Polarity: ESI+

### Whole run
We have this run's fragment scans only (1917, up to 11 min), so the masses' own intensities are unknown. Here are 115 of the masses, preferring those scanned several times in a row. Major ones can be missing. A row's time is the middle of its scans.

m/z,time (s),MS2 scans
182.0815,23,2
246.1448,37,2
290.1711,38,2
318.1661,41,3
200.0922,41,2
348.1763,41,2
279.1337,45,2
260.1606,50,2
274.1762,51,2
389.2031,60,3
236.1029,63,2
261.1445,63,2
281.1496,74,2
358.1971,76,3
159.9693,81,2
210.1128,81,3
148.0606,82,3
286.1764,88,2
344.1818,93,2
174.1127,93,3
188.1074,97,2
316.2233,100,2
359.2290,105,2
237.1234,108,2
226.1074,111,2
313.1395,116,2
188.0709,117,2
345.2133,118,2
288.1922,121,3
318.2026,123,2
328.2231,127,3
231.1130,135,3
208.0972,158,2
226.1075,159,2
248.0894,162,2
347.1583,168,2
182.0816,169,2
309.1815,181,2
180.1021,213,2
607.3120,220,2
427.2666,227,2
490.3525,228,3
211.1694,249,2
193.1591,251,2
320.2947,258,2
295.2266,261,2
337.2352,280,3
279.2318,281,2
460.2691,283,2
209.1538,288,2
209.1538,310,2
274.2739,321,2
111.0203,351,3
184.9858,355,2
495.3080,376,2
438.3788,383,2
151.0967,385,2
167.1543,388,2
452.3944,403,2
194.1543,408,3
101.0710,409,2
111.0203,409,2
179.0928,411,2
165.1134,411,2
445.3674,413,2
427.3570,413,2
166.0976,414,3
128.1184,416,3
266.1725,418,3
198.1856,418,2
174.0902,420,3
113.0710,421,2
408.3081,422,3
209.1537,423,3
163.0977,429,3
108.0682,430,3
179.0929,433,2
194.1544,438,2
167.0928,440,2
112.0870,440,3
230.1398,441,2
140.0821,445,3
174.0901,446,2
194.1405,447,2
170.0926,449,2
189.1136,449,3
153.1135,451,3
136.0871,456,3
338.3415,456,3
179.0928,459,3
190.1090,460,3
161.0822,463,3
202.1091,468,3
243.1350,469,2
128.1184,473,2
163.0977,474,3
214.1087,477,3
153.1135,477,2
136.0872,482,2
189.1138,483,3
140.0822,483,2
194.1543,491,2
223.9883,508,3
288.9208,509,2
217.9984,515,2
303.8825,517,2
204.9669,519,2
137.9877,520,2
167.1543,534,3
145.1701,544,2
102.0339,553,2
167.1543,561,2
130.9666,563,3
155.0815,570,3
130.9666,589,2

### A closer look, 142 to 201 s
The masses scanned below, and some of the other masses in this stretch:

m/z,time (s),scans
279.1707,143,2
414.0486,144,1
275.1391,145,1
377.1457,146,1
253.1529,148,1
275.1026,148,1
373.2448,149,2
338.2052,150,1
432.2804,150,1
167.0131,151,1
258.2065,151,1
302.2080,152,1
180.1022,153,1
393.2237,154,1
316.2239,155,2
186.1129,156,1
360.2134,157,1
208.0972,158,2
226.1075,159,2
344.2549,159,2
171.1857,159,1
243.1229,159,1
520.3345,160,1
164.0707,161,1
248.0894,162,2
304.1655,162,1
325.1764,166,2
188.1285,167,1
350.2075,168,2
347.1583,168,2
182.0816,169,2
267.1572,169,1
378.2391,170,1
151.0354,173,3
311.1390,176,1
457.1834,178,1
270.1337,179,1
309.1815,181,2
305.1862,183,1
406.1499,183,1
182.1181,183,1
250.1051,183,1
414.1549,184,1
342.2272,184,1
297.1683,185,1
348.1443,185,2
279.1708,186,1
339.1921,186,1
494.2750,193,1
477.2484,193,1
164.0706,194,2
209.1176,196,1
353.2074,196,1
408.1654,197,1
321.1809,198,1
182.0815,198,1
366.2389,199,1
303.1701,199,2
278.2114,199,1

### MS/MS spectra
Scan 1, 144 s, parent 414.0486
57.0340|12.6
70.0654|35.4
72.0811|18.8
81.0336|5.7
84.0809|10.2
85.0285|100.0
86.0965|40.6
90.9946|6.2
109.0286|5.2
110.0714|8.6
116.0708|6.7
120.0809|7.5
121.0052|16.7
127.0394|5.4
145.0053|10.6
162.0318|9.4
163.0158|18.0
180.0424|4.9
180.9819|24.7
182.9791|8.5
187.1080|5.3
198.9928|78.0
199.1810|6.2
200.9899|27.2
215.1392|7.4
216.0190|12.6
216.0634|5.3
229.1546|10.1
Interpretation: Ion formula C12H23Cl3NO8+; adduct and structure open. Likely class: Organooxygen compounds.
Peak assignments: 57.0340 = C3H5O+; 81.0336 = C5H5O+; 85.0285 = C4H5O2+; 90.9946 = C3H4ClO+; 109.0286 = C6H5O2+; 121.0052 = C4H6ClO2+; 127.0394 = C6H7O3+; 145.0053 = C6H6ClO2+; 162.0318 = C6H9ClNO2+; 163.0158 = C6H8ClO3+; 180.0424 = C6H11ClNO3+; 180.9819 = C6H7Cl2O2+; 198.9928 = C6H9Cl2O3+; 216.0190 = C6H12Cl2NO3+; 216.0634 = C6H15ClNO5+

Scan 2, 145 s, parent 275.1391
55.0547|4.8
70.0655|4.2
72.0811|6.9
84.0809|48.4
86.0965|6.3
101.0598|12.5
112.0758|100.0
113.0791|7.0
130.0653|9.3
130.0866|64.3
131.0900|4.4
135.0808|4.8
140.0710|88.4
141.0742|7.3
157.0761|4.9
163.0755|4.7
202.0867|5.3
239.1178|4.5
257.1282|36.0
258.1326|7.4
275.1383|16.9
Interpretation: Ion C15H19N2O3+, likely [M+H]+ of C15H18N2O3; structure open.
Peak assignments: 55.0547 = C4H7+; 70.0655 = C4H8N+; 72.0811 = C4H10N+; 84.0809 = C5H10N+; 86.0965 = C5H12N+; 101.0598 = C5H9O2+; 112.0758 = C6H10NO+; 130.0653 = C9H8N+; 130.0866 = C6H12NO2+; 135.0808 = C9H11O+; 140.0710 = C7H10NO2+; 157.0761 = C10H9N2+; 163.0755 = C10H11O2+; 202.0867 = C12H12NO2+ (C3H7NO lost); 239.1178 = C15H15N2O+ (2 H2O lost); 257.1282 = C15H17N2O2+ (H2O lost); 275.1383 = C15H19N2O3+ precursor
Candidates for C15H18N2O3 [M+H]+, with the chance of each: O=C(O)CCCCNCC(=O)c1c[nH]c2ccccc12 (in silico) 0.10; something else 0.90

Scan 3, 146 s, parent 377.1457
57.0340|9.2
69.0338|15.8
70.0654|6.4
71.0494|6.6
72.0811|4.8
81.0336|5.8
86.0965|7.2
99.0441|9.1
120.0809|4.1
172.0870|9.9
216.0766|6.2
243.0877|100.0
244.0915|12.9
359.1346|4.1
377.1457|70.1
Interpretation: [M+H]+ of Riboflavin (C17H20N4O6); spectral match. Cc1cc2nc3c(O)nc(=O)nc-3n(CC(O)C(O)C(O)CO)c2cc1C. Compound class: Organoheterocyclic compounds > Pteridines and derivatives.
Peak assignments: 57.0340 = C3H5O+; 69.0338 = C4H5O+; 71.0494 = C4H7O+; 81.0336 = C5H5O+; 99.0441 = C5H7O2+; 172.0870 = C10H10N3+; 216.0766 = C11H10N3O2+; 243.0877 = C12H11N4O2+ (*n1c2nc(=O)nc(O)c-2nc2cc(C)c(C)cc21); 359.1346 = C17H19N4O5+ (H2O lost); 377.1457 = C17H21N4O6+ precursor

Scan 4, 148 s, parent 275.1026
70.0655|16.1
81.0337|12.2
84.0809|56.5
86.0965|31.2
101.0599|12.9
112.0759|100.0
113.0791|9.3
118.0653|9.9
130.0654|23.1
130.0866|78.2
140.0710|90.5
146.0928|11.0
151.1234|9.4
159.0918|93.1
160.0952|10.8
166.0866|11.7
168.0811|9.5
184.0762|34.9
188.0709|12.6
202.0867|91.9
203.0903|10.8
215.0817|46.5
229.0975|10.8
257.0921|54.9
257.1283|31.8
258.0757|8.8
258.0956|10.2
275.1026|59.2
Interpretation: Formula only (level 4): C14H14N2O4, [M+H]+.
Peak assignments: 70.0655 = C4H8N+; 81.0337 = C5H5O+; 84.0809 = C5H10N+; 101.0599 = C5H9O2+; 112.0759 = C6H10NO+; 118.0653 = C8H8N+; 130.0654 = C9H8N+; 140.0710 = C7H10NO2+; 159.0918 = C10H11N2+; 166.0866 = C9H12NO2+; 168.0811 = C12H10N+; 184.0762 = C12H10NO+ (C2H5NO3 lost); 188.0709 = C11H10NO2+ (C3H5NO2 lost); 202.0867 = C12H12NO2+ (C2H3NO2 lost); 215.0817 = C12H11N2O2+ (C2H4O2 lost); 229.0975 = C13H13N2O2+ (CH2O2 lost); 257.0921 = C14H13N2O3+ (H2O lost); 258.0757 = C14H12NO4+ (NH3 lost); 275.1026 = C14H15N2O4+ precursor

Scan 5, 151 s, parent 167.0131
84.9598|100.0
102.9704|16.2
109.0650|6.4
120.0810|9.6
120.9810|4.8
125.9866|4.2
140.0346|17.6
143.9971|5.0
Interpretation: Probably not a sample metabolite as such: calcium adduct ion, CaC5H7N2O2+.

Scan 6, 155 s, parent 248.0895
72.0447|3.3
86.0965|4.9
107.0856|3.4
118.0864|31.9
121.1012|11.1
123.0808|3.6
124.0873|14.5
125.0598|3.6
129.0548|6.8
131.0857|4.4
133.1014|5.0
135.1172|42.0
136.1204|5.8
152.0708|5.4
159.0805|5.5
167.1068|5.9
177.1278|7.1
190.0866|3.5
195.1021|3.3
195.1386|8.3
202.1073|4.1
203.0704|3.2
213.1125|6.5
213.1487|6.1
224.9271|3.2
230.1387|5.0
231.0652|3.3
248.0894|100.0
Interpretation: Tentatively Etilevodopa, CCOC(=O)C(N)Cc1ccc(O)c(O)c1 (C11H15NO4, [M+Na]+).
Peak assignments: 72.0447 = C3H6NO+; 86.0965 = C5H12N+; 107.0856 = C8H11+; 118.0864 = C5H12NO2+; 121.1012 = C9H13+; 123.0808 = C8H11O+; 125.0598 = C7H9O2+; 129.0548 = C6H9O3+; 131.0857 = C10H11+; 133.1014 = C10H13+; 135.1172 = C10H15+; 152.0708 = C8H10NO2+ (C3H5NaO2 lost); 159.0805 = C11H11O+; 167.1068 = C10H15O2+ (CNNaO2 lost); 190.0866 = C11H12NO2+; 195.1021 = C11H15O3+ (NNaO lost); 248.0894 = C11H15NNaO4+ precursor
Candidates for C11H15NO4 [M+Na]+, with the chance of each: Etilevodopa, CCOC(=O)C(N)Cc1ccc(O)c(O)c1 0.56; something else 0.44

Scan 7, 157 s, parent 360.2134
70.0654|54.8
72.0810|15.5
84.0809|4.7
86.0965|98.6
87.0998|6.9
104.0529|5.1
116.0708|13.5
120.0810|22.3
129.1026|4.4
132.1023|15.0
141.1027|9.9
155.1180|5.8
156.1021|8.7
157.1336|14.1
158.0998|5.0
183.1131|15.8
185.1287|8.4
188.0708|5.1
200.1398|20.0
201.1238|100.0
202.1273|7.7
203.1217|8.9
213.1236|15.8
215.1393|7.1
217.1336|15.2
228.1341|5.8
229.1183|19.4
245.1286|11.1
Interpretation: [M+H]+ of C16H29N3O6; a weak lead is Leu-Asp-Ile, CCC(C)C(NC(=O)C(CC(=O)O)NC(=O)C(N)CC(C)C)C(=O)O or something close to it.
Peak assignments: 70.0654 = C4H8N+; 72.0810 = C4H10N+; 84.0809 = C5H10N+; 86.0965 = C5H12N+; 116.0708 = C5H10NO2+; 120.0810 = C8H10N+; 129.1026 = C6H13N2O+; 132.1023 = C6H14NO2+; 141.1027 = C7H13N2O+; 155.1180 = C8H15N2O+; 156.1021 = C8H14NO2+; 157.1336 = C8H17N2O+; 183.1131 = C9H15N2O2+; 185.1287 = C9H17N2O2+; 188.0708 = C11H10NO2+; 200.1398 = C9H18N3O2+; 201.1238 = C9H17N2O3+; 213.1236 = C10H17N2O3+; 215.1393 = C10H19N2O3+; 217.1336 = C13H17N2O+; 228.1341 = C10H18N3O3+; 229.1183 = C10H17N2O4+; 245.1286 = C14H17N2O2+

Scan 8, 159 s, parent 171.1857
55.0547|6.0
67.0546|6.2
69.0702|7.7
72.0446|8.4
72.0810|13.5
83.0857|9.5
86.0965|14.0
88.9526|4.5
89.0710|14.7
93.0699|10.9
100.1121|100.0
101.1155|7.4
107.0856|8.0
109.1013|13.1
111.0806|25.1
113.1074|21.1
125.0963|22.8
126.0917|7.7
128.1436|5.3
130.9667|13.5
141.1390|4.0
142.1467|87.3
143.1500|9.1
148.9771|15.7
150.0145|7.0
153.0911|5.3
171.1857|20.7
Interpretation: Ion C10H23N2+, likely [M+H]+ of C10H22N2; structure open.
Peak assignments: 55.0547 = C4H7+; 67.0546 = C5H7+; 69.0702 = C5H9+; 72.0810 = C4H10N+ (C6H13N lost); 83.0857 = C6H11+ (C4H12N2 lost); 86.0965 = C5H12N+ (C5H11N lost); 93.0699 = C7H9+; 100.1121 = C6H14N+ (C4H9N lost); 113.1074 = C6H13N2+ (C4H10 lost); 128.1436 = C8H18N+ (C2H5N lost); 141.1390 = C8H17N2+ (C2H6 lost); 171.1857 = C10H23N2+ precursor

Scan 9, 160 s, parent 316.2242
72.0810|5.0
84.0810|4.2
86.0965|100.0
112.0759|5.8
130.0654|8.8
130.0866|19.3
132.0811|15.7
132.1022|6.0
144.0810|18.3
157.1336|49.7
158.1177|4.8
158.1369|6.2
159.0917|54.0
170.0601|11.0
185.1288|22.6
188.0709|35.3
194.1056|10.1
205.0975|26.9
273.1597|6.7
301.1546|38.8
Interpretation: Tentative composition C15H30N3O4+.
Peak assignments: 72.0810 = C4H10N+; 84.0810 = C5H10N+; 86.0965 = C5H12N+; 112.0759 = C6H10NO+; 130.0654 = C9H8N+; 130.0866 = C6H12NO2+; 132.0811 = C9H10N+; 132.1022 = C6H14NO2+; 144.0810 = C10H10N+; 157.1336 = C8H17N2O+; 158.1177 = C8H16NO2+; 159.0917 = C10H11N2+; 170.0601 = C11H8NO+; 185.1288 = C9H17N2O2+

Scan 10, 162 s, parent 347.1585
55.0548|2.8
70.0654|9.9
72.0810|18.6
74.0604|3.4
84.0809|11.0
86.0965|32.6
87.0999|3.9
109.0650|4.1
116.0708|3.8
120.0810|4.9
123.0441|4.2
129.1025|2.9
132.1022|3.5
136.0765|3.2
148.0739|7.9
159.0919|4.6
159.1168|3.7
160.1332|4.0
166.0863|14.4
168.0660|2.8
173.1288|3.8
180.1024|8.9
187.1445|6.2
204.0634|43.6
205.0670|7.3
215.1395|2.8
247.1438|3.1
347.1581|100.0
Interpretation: Tentative composition C16H24N2NaO5+. Another ion of the same compound would help confirm this.
Peak assignments: 55.0548 = C4H7+; 70.0654 = C4H8N+; 72.0810 = C4H10N+; 74.0604 = C3H8NO+; 84.0809 = C5H10N+; 86.0965 = C5H12N+; 109.0650 = C7H9O+; 116.0708 = C5H10NO2+; 120.0810 = C8H10N+; 123.0441 = C7H7O2+; 129.1025 = C6H13N2O+; 132.1022 = C6H14NO2+; 136.0765 = C8H10NO+; 148.0739 = C7H11NNaO+; 159.0919 = C10H11N2+; 159.1168 = C12H15+; 160.1332 = C8H18NO2+; 166.0863 = C9H12NO2+; 168.0660 = C8H10NO3+; 173.1288 = C8H17N2O2+; 180.1024 = C10H14NO2+; 187.1445 = C9H19N2O2+; 204.0634 = C9H11NNaO3+; 215.1395 = C10H19N2O3+; 247.1438 = C14H19N2O2+; 347.1581 = C16H24N2NaO5+ precursor

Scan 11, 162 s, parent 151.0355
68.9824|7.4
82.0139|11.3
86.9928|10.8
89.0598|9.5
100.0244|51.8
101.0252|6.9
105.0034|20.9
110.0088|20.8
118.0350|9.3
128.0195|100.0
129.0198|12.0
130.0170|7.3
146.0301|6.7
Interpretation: Probably not a sample metabolite as such: magnesium adduct ion, MgC5H7N2O2+.

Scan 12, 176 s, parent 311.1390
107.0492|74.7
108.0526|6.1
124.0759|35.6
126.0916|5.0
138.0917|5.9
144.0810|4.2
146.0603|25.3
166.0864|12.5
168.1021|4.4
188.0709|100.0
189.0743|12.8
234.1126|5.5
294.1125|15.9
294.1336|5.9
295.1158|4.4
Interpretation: Ion C18H19N2O3+, likely [M+H]+ of C18H18N2O3; structure open.
Peak assignments: 107.0492 = C7H7O+; 124.0759 = C7H10NO+; 126.0916 = C7H12NO+; 138.0917 = C8H12NO+; 144.0810 = C10H10N+; 146.0603 = C9H8NO+; 166.0864 = C9H12NO2+; 168.1021 = C9H14NO2+; 188.0709 = C11H10NO2+; 234.1126 = C13H16NO3+ (C5H3N lost); 294.1125 = C18H16NO3+ (NH3 lost)

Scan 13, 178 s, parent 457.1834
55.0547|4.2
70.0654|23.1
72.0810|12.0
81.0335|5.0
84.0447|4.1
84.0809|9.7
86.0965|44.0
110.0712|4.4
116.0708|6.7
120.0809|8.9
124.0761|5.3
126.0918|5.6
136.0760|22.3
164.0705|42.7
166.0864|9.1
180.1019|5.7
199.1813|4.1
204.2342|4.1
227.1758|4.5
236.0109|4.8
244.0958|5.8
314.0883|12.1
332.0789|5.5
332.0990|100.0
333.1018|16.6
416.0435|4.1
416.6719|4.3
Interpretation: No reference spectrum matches. No formula scored well. Small ions: 136.0760 C8H10NO+, 126.0918 C7H12NO+, 124.0761 C7H10NO+, 120.0809 C8H10N+, 116.0708 C5H10NO2+, 86.0965 C5H12N+, 84.0809 C5H10N+, 81.0335 C5H5O+, 72.0810 C4H10N+, 70.0654 C4H8N+.

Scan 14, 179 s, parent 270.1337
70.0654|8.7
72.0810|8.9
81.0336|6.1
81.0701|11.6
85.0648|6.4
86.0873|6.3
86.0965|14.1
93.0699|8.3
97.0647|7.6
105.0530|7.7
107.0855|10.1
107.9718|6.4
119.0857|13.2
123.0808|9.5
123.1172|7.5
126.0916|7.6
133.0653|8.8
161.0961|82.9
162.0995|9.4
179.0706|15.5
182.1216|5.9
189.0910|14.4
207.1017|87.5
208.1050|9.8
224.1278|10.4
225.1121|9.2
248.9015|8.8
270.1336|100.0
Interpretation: Ion C13H20NO5+, likely [M+NH4]+ of C13H16O5; structure open.
Peak assignments: 81.0336 = C5H5O+; 81.0701 = C6H9+; 85.0648 = C5H9O+; 93.0699 = C7H9+; 97.0647 = C6H9O+; 107.0855 = C8H11+; 119.0857 = C9H11+; 123.0808 = C8H11O+; 123.1172 = C9H15+; 133.0653 = C9H9O+; 161.0961 = C11H13O+; 179.0706 = C10H11O3+ (C3H9NO2 lost); 189.0910 = C12H13O2+; 207.1017 = C12H15O3+ (CH5NO2 lost); 224.1278 = C12H18NO3+ (CH2O2 lost); 225.1121 = C12H17O4+ (CH3NO lost); 270.1336 = C13H20NO5+ precursor

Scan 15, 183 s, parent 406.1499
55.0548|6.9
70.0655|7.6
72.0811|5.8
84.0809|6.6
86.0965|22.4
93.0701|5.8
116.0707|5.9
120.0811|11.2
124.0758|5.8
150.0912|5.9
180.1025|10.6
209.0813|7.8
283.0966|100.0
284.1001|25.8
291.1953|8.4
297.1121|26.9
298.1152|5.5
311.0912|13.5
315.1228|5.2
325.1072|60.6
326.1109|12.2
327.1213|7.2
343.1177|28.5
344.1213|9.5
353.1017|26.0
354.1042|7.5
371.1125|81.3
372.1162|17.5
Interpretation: Ion formula C20H24NO8+; adduct and structure open.
Peak assignments: 55.0548 = C4H7+; 93.0701 = C7H9+; 150.0912 = C9H12NO+; 180.1025 = C10H14NO2+; 209.0813 = C11H13O4+; 283.0966 = C17H15O4+; 297.1121 = C18H17O4+; 311.0912 = C18H15O5+; 315.1228 = C18H19O5+ (C2H5NO3 lost); 325.1072 = C19H17O5+; 343.1177 = C19H19O6+ (CH5NO2 lost); 353.1017 = C20H17O6+ (2 H2O + NH3 lost); 371.1125 = C20H19O7+ (H2O + NH3 lost)

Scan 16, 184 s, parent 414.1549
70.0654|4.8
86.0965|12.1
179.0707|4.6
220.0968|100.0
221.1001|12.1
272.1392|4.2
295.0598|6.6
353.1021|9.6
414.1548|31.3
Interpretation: Level 3: C22H23NO7 | [M+H]+ | Noscapine or isomer | C1CN(C)C(C2OC(=O)c3c2ccc(OC)c3OC)c2c1cc1c(c2OC)OCO1.
Peak assignments: 179.0707 = C10H11O3+; 220.0968 = C12H14NO3+; 353.1021 = C20H17O6+ (C2H7NO lost); 414.1548 = C22H24NO7+ precursor

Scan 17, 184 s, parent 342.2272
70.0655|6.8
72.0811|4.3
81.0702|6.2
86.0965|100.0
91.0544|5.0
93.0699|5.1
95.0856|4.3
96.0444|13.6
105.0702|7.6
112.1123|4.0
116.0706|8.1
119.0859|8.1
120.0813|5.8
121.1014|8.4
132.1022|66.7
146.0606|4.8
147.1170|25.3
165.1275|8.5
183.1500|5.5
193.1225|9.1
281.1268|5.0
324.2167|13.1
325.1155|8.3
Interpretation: Ion C18H32NO5+, likely [M+H]+ of C18H31NO5; structure open. Likely class: Carboxylic acids and derivatives.
Peak assignments: 70.0655 = C4H8N+; 72.0811 = C4H10N+; 81.0702 = C6H9+; 86.0965 = C5H12N+; 91.0544 = C7H7+; 93.0699 = C7H9+; 95.0856 = C7H11+; 96.0444 = C5H6NO+; 105.0702 = C8H9+; 112.1123 = C7H14N+; 116.0706 = C5H10NO2+; 119.0859 = C9H11+; 120.0813 = C8H10N+; 121.1014 = C9H13+; 132.1022 = C6H14NO2+; 146.0606 = C9H8NO+; 147.1170 = C11H15+; 165.1275 = C11H17O+; 193.1225 = C12H17O2+; 324.2167 = C18H30NO4+ (H2O lost)

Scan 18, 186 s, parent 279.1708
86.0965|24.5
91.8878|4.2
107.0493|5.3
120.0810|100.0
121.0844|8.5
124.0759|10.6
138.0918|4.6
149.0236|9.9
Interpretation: [M+H]+ of C15H22N2O3; a weak lead is H-Phe-Leu-OH, CC(C)CC(NC(=O)C(N)Cc1ccccc1)C(=O)O or something close to it. Likely class: Carboxylic acids and derivatives.
Peak assignments: 86.0965 = C5H12N+; 107.0493 = C7H7O+; 120.0810 = C8H10N+; 124.0759 = C7H10NO+; 138.0918 = C8H12NO+; 149.0236 = C8H5O3+

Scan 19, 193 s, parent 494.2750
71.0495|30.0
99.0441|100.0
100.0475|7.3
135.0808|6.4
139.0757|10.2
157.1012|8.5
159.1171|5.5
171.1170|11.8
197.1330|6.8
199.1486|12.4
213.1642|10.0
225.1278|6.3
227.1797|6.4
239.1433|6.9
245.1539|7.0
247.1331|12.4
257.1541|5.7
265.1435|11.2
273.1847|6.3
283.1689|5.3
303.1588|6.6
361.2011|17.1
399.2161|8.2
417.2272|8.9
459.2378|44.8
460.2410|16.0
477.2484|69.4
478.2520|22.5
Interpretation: Ion C26H40NO8+, likely [M+NH4]+ of C26H36O8; structure open.
Peak assignments: 71.0495 = C4H7O+; 99.0441 = C5H7O2+; 135.0808 = C9H11O+; 139.0757 = C8H11O2+; 157.1012 = C12H13+; 159.1171 = C12H15+; 171.1170 = C13H15+; 197.1330 = C15H17+; 199.1486 = C15H19+; 213.1642 = C16H21+; 225.1278 = C16H17O+; 227.1797 = C17H23+; 239.1433 = C17H19O+; 245.1539 = C16H21O2+; 247.1331 = C15H19O3+; 257.1541 = C17H21O2+; 265.1435 = C15H21O4+; 273.1847 = C18H25O2+; 283.1689 = C19H23O2+; 303.1588 = C18H23O4+; 361.2011 = C21H29O5+; 399.2161 = C24H31O5+; 417.2272 = C24H33O6+ (C2H7NO2 lost); 459.2378 = C26H35O7+ (H2O + NH3 lost); 477.2484 = C26H37O8+ (NH3 lost)

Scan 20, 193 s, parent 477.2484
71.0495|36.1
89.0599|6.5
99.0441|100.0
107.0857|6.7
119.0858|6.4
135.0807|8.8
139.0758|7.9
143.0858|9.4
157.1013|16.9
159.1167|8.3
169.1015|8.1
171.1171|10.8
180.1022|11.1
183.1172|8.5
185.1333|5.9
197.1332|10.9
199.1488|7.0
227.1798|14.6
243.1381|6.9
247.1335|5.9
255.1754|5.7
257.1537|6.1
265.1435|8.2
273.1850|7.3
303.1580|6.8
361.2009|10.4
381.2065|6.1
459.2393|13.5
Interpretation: Appears at about the same time as scan 19, and together they fit one molecule, C26H36O8, as [M+NH4]+ there and [M+H]+ here. The ion is then C26H37O8+.
Peak assignments: 71.0495 = C4H7O+; 89.0599 = C4H9O2+; 99.0441 = C5H7O2+; 107.0857 = C8H11+; 119.0858 = C9H11+; 135.0807 = C9H11O+; 139.0758 = C8H11O2+; 143.0858 = C11H11+; 157.1013 = C12H13+; 159.1167 = C12H15+; 169.1015 = C13H13+; 171.1171 = C13H15+; 183.1172 = C14H15+; 185.1333 = C14H17+; 197.1332 = C15H17+; 199.1488 = C15H19+; 227.1798 = C17H23+; 243.1381 = C16H19O2+; 247.1335 = C15H19O3+; 255.1754 = C18H23O+; 257.1537 = C17H21O2+; 265.1435 = C15H21O4+; 273.1850 = C18H25O2+; 361.2009 = C21H29O5+; 381.2065 = C24H29O4+; 459.2393 = C26H35O7+ (H2O lost)

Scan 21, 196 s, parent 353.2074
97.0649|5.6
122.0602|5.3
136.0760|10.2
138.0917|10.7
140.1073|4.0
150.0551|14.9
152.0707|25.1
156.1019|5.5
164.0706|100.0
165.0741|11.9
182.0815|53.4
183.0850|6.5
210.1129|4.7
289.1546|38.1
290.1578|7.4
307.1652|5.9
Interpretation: Tentative composition C18H29N2O5+. Another ion of the same compound would help confirm this.
Peak assignments: 97.0649 = C6H9O+; 122.0602 = C7H8NO+; 136.0760 = C8H10NO+; 138.0917 = C8H12NO+; 140.1073 = C8H14NO+; 150.0551 = C8H8NO2+; 152.0707 = C8H10NO2+; 156.1019 = C8H14NO2+; 164.0706 = C9H10NO2+; 182.0815 = C9H12NO3+; 210.1129 = C11H16NO3+; 289.1546 = C16H21N2O3+; 307.1652 = C16H23N2O4+ (C2H6O lost)

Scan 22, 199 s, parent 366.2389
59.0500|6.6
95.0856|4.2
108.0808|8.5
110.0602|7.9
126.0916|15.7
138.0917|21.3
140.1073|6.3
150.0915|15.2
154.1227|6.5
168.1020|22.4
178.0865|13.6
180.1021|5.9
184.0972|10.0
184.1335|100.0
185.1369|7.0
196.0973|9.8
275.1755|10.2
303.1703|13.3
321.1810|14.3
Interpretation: Best formula C19H31N3O4 as [M+H]+; not identified further.
Peak assignments: 59.0500 = C3H7O+; 95.0856 = C7H11+; 108.0808 = C7H10N+; 110.0602 = C6H8NO+; 126.0916 = C7H12NO+; 138.0917 = C8H12NO+; 140.1073 = C8H14NO+; 150.0915 = C9H12NO+; 154.1227 = C9H16NO+; 168.1020 = C9H14NO2+; 178.0865 = C10H12NO2+; 180.1021 = C10H14NO2+; 184.0972 = C9H14NO3+; 184.1335 = C10H18NO2+; 196.0973 = C10H14NO3+; 275.1755 = C16H23N2O2+ (C3H9NO2 lost); 303.1703 = C17H23N2O3+; 321.1810 = C17H25N2O4+ (C2H7N lost)

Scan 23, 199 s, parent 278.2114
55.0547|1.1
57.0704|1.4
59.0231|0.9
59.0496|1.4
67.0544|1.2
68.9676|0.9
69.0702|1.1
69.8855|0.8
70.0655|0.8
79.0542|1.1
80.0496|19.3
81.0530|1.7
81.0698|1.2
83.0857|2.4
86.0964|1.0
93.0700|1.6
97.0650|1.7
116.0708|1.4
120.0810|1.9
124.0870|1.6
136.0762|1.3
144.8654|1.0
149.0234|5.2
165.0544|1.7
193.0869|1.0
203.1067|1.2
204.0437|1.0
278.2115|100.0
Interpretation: Ion formula C17H28NO2+; adduct and structure open.
Peak assignments: 55.0547 = C4H7+; 57.0704 = C4H9+; 59.0496 = C3H7O+; 67.0544 = C5H7+; 69.0702 = C5H9+; 70.0655 = C4H8N+; 79.0542 = C6H7+; 80.0496 = C5H6N+; 81.0698 = C6H9+; 83.0857 = C6H11+; 86.0964 = C5H12N+; 93.0700 = C7H9+; 97.0650 = C6H9O+; 116.0708 = C5H10NO2+; 120.0810 = C8H10N+; 136.0762 = C8H10NO+; 278.2115 = C17H28NO2+ precursor
Candidates for C17H28NO2 [M]+, with the chance of each: 12-pyridin-1-ium-1-yldodecanoic acid, O=C(O)CCCCCCCCCCC[n+]1ccccc1 0.24; something else 0.76

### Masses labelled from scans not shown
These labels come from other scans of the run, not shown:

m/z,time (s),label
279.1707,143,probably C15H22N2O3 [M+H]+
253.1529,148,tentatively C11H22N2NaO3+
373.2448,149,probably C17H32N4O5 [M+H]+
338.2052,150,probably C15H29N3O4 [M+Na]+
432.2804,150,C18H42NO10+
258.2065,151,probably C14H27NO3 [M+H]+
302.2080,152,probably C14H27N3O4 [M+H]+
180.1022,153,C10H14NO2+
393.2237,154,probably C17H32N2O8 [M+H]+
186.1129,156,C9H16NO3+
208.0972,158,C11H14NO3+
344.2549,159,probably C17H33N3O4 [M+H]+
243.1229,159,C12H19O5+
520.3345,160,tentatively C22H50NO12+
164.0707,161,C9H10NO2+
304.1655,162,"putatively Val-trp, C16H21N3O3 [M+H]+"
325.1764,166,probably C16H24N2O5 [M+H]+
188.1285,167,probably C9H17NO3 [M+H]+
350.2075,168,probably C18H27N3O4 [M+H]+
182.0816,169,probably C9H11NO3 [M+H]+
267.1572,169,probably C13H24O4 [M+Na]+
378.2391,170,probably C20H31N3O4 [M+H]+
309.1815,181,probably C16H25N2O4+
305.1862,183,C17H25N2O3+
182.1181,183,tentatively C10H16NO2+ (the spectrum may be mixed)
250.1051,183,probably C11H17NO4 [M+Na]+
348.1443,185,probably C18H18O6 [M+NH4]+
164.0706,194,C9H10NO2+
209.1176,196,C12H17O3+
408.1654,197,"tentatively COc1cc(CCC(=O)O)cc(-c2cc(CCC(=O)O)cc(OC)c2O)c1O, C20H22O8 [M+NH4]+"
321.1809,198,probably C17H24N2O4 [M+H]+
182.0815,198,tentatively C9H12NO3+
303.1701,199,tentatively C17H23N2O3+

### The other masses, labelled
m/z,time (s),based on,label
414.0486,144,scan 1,C12H23Cl3NO8+
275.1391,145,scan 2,probably C15H18N2O3 [M+H]+
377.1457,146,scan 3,"putatively Riboflavin, C17H20N4O6 [M+H]+"
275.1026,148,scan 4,probably C14H14N2O4 [M+H]+
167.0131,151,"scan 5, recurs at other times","probably a calcium adduct ion (perhaps background, or a peak's tail)"
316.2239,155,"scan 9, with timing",probably [M+H]+ of the molecule that gives 338.2052 (C15H29N3O4)
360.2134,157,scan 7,"tentatively Leu-Asp-Ile or an isomer, C16H29N3O6 [M+H]+"
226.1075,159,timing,probably [M+H]+ of the molecule that gives 248.0894 (tentatively Etilevodopa)
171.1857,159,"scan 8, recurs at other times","probably C10H22N2 [M+H]+ (perhaps background, or a peak's tail)"
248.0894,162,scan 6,"tentatively Etilevodopa, C11H15NO4 [M+Na]+"
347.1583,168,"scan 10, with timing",probably [M+Na]+ of the molecule that gives 325.1764 (C16H24N2O5)
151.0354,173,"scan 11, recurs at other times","probably a magnesium adduct ion (perhaps background, or a peak's tail)"
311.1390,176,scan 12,probably C18H18N2O3 [M+H]+
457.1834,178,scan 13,no label
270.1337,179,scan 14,probably C13H16O5 [M+NH4]+
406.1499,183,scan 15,C20H24NO8+
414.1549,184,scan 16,"tentatively Noscapine or an isomer, C22H23NO7 [M+H]+"
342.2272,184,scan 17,probably C18H31NO5 [M+H]+
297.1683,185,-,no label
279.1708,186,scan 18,"tentatively H-Phe-Leu-OH or an isomer, C15H22N2O3 [M+H]+"
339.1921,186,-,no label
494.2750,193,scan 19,probably C26H36O8 [M+NH4]+
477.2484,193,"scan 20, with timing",probably [M+H]+ of the molecule that gives 494.2750 (C26H36O8)
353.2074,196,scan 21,tentatively C18H29N2O5+
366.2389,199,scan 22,probably C19H31N3O4 [M+H]+
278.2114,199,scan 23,C17H28NO2+

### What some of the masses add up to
- At 150 s, 2 masses probably come from one molecule, C15H29N3O4: 338.2052 [M+Na]+ and 316.2239 [M+H]+.
- At 162 s, 2 masses probably come from one molecule, tentatively Etilevodopa (C11H15NO4): 248.0894 [M+Na]+ and 226.1075 [M+H]+.
- At 166 s, 2 masses probably come from one molecule, C16H24N2O5: 325.1764 [M+H]+ and 347.1583 [M+Na]+.
- At 193 s, 2 masses probably come from one molecule, C26H36O8: 494.2750 [M+NH4]+ and 477.2484 [M+H]+.